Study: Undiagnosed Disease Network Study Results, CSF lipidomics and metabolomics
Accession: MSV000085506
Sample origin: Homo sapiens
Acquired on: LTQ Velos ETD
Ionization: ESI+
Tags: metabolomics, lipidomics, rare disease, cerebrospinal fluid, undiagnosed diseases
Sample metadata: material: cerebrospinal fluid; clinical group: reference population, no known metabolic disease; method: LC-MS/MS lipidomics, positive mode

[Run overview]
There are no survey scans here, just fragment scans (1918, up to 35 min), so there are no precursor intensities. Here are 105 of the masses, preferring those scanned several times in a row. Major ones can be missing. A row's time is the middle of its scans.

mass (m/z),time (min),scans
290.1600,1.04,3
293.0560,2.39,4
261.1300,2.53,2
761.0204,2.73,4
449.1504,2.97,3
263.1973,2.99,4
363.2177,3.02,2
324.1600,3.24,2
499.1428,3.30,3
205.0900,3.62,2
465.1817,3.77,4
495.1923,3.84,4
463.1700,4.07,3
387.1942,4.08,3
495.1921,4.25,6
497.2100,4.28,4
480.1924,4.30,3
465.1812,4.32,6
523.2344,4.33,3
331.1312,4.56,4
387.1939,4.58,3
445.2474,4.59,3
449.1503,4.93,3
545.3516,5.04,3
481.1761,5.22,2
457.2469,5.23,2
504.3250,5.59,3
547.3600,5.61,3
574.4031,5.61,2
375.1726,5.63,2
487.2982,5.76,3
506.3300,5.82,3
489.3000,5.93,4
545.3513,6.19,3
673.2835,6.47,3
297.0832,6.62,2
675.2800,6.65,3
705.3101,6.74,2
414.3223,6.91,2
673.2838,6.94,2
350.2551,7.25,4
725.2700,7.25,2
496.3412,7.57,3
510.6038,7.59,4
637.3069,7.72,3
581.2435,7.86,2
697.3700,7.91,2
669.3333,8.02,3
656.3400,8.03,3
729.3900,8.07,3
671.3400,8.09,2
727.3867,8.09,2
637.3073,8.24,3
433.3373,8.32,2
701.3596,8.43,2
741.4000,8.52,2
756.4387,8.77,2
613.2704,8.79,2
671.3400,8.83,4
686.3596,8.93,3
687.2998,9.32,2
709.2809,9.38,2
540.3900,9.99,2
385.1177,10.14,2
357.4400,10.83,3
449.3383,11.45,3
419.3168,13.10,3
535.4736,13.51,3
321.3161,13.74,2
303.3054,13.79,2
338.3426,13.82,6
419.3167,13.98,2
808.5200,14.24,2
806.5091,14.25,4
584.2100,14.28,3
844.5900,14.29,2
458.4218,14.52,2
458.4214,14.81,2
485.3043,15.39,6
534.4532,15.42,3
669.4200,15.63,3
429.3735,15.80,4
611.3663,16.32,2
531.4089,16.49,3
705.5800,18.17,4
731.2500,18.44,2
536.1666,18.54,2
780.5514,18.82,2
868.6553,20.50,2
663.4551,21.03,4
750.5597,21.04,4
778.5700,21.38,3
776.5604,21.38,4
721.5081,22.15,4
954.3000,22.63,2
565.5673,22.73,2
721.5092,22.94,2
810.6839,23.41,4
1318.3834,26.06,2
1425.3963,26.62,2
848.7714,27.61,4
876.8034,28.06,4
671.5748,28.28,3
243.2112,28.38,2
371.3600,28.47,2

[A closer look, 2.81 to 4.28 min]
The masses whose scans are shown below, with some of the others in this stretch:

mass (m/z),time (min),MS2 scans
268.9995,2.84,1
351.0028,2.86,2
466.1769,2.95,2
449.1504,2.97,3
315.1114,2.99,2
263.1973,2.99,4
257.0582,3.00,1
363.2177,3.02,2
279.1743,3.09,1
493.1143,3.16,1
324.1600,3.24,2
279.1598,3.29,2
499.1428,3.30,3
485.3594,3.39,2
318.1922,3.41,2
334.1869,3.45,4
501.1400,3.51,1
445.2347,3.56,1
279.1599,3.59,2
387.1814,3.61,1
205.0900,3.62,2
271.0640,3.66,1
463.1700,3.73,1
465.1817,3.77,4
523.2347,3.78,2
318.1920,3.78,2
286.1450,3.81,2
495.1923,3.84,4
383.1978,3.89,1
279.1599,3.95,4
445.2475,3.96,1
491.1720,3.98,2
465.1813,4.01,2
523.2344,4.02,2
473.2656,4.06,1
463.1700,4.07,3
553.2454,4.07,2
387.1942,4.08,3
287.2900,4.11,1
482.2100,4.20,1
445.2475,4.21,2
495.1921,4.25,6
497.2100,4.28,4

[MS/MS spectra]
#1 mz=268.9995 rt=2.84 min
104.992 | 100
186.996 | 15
Reads as salt cluster ion (C6H9O6Na4+).

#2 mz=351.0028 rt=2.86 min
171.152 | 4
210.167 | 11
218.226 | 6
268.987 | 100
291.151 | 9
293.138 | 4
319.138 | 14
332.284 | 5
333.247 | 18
Reads as salt cluster ion (C8H12O8Na5+). This scan alone may not settle the call.

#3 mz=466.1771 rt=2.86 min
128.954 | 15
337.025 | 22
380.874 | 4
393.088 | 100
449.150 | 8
Ranked ion formulas (unconfirmed): C28H24N3O4+ 0.86. Assuming C28H24N3O4+: assigned product ions: 449.150 C28H21N2O4+, 393.088 C24H13N2O4+. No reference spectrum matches.

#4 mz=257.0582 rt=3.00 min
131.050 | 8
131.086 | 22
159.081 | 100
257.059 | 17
Neutral losses: H3PO4 to 159.081. Ranked ion formulas (unconfirmed): C11H14O5P+ 0.57; C12H14ClO4+ 0.32; C13H14KO3+ 0.11. The first would be C11H13O5P as [M+H]+. Assuming C11H14O5P+: fragment formulas: 159.081 C11H11O+, 131.086 C10H11+, 131.050 C9H7O+. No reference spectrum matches.

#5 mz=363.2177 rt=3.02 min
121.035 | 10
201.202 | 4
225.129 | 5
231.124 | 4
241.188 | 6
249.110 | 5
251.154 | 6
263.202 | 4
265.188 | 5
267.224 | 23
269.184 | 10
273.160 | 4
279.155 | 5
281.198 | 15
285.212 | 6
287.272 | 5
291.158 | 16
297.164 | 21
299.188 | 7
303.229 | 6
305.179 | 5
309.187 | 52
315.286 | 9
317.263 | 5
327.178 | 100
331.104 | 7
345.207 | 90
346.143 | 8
Likely formula C21H30O5 ([M+H]+, ion C21H31O5+).

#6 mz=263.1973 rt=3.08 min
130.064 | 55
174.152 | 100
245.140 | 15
Ion formula C12H27N2O4+; adduct and structure open. This scan alone may not settle the call. Much of the strong signal is not assigned to this ion.

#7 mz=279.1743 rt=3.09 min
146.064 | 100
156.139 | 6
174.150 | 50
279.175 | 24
Ranked ion formulas (unconfirmed): C12H27N2O3S+ 0.84. The first would be C12H26N2O3S as [M+H]+. Assuming C12H27N2O3S+: peaks explained: 174.150 C9H20NO2+, 156.139 C9H18NO+, 146.064 C6H12NOS+. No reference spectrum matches.

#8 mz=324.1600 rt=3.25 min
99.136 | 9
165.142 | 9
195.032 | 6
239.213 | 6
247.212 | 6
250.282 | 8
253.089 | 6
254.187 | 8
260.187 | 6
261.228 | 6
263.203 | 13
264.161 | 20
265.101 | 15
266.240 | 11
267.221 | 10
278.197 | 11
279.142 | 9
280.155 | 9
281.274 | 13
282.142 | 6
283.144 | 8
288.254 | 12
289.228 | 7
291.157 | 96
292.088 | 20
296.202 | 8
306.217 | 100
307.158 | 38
Ion formula probably C20H22NO3+.

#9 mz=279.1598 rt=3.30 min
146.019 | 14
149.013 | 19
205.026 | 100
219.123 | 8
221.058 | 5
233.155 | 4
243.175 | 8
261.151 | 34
Ion formula C16H23O4+; adduct and structure open. This scan alone may not settle the call. Much of the strong signal is not assigned to this ion.

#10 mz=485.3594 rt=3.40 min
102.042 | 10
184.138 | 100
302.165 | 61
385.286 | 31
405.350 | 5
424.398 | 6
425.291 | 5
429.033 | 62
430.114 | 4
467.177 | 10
Ion formula C26H49N2O6+; adduct and structure open. This scan alone may not settle the call. Much of the strong signal is not assigned to this ion.

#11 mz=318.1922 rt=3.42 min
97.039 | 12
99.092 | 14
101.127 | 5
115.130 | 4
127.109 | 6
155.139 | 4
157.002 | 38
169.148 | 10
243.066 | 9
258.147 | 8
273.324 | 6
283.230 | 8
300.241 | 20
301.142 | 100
Ion formula C15H28NO6+; adduct and structure open. This scan alone may not settle the call.

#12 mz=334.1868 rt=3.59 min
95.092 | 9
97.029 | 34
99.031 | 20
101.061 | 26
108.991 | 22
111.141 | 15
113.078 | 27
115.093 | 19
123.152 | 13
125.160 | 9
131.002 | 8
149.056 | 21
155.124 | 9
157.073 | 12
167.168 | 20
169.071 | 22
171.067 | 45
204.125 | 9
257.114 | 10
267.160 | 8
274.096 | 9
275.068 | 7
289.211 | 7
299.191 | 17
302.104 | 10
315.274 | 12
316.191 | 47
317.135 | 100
Ion formula C15H28NO7+; adduct and structure open. This scan alone may not settle the call. Much of the strong signal is not assigned to this ion.

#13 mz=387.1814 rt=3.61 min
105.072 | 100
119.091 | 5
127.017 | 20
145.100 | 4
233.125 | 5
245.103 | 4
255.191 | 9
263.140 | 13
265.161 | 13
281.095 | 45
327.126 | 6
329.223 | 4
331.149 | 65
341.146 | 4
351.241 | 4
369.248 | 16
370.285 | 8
Ion formula probably C22H27O6+. Much of the strong signal is not assigned to this ion.

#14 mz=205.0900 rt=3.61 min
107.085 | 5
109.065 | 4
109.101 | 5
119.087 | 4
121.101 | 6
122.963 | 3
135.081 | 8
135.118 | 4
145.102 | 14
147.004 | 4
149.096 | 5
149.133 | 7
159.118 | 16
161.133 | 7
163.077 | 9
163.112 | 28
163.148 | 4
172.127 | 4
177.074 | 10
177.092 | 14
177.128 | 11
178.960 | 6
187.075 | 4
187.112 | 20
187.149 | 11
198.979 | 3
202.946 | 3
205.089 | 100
Low-mass fragments fit 109.101 C8H13+. No formula scored well. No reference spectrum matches.

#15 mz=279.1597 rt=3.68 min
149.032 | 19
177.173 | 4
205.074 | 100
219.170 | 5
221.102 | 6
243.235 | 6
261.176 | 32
Ion formula C16H23O4+; adduct and structure open. This scan alone may not settle the call. Much of the strong signal is not assigned to this ion.

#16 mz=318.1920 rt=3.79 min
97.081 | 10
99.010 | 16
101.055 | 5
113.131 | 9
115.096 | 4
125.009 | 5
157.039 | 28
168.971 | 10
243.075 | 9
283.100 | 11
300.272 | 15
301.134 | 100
Ion formula C15H28NO6+; adduct and structure open. This scan alone may not settle the call. Much of the strong signal is not assigned to this ion.

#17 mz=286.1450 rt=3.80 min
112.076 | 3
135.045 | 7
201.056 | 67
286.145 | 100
Ion formula C17H20NO3+; adduct and structure open.
Fragment ions:
112.076: C6H10NO+
135.045: C8H7O2+
201.056: C12H9O3+
286.145: C17H20NO3+ (precursor)

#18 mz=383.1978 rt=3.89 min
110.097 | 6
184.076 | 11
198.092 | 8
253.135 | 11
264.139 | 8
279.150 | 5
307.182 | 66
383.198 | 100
Likely formula C22H26N2O4 ([M+H]+, ion C22H27N2O4+).
Fragment ions:
110.097: C7H12N+
184.076: C12H10NO+
198.092: C13H12NO+
253.135: C16H17N2O+
264.139: C18H18NO+
279.150: C18H19N2O+
307.182: C20H23N2O+
383.198: C22H27N2O4+ (precursor)

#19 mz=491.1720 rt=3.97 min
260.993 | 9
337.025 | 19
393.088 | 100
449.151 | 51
No formula scored well. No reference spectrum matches.

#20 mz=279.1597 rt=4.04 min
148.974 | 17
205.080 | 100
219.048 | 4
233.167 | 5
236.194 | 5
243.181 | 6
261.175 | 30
Ion formula C16H23O4+; adduct and structure open. This scan alone may not settle the call. Much of the strong signal is not assigned to this ion.

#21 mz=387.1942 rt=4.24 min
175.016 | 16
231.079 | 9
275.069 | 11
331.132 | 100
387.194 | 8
Neutral losses: C4H8 to 331.132. Ranked ion formulas (unconfirmed): C19H32O6P+ 0.56; C24H28NaO3+ 0.09. Assuming C19H32O6P+: assigned ions: 331.132 C15H24O6P+, 275.069 C11H16O6P+, 231.079 C10H16O4P+, 175.016 C6H8O4P+. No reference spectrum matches.

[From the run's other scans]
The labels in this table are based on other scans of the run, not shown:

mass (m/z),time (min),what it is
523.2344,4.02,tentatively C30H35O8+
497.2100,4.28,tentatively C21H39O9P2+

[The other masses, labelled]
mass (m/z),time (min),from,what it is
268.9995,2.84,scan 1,probably a salt cluster ion
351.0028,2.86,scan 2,probably a salt cluster ion
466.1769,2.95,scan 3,no label
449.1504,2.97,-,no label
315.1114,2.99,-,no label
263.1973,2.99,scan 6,probably C12H27N2O4+ (the spectrum may be mixed)
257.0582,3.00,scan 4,no label
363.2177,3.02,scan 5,probably C21H30O5 [M+H]+
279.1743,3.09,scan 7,no label
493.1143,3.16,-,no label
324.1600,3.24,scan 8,tentatively C20H22NO3+
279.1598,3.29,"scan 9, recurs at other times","probably C16H23O4+ (the spectrum may be mixed) (perhaps background, or a peak's tail)"
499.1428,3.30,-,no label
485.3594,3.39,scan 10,probably C26H49N2O6+ (the spectrum may be mixed)
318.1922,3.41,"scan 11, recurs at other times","probably C15H28NO6+ (perhaps background, or a peak's tail)"
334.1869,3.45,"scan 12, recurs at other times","probably C15H28NO7+ (the spectrum may be mixed) (perhaps background, or a peak's tail)"
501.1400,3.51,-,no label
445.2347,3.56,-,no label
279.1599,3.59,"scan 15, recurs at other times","probably C16H23O4+ (the spectrum may be mixed) (perhaps background, or a peak's tail)"
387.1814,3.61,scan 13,tentatively C22H27O6+ (the spectrum may be mixed)
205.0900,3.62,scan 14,no label
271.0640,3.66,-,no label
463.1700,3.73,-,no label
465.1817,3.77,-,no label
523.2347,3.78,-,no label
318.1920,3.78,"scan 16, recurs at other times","probably C15H28NO6+ (the spectrum may be mixed) (perhaps background, or a peak's tail)"
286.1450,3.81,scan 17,C17H20NO3+
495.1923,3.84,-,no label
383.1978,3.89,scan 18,probably C22H26N2O4 [M+H]+
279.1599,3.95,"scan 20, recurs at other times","probably C16H23O4+ (the spectrum may be mixed) (perhaps background, or a peak's tail)"
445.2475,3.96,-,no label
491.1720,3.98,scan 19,no label
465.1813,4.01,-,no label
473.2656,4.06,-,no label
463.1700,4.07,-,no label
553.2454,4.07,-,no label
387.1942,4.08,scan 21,no label
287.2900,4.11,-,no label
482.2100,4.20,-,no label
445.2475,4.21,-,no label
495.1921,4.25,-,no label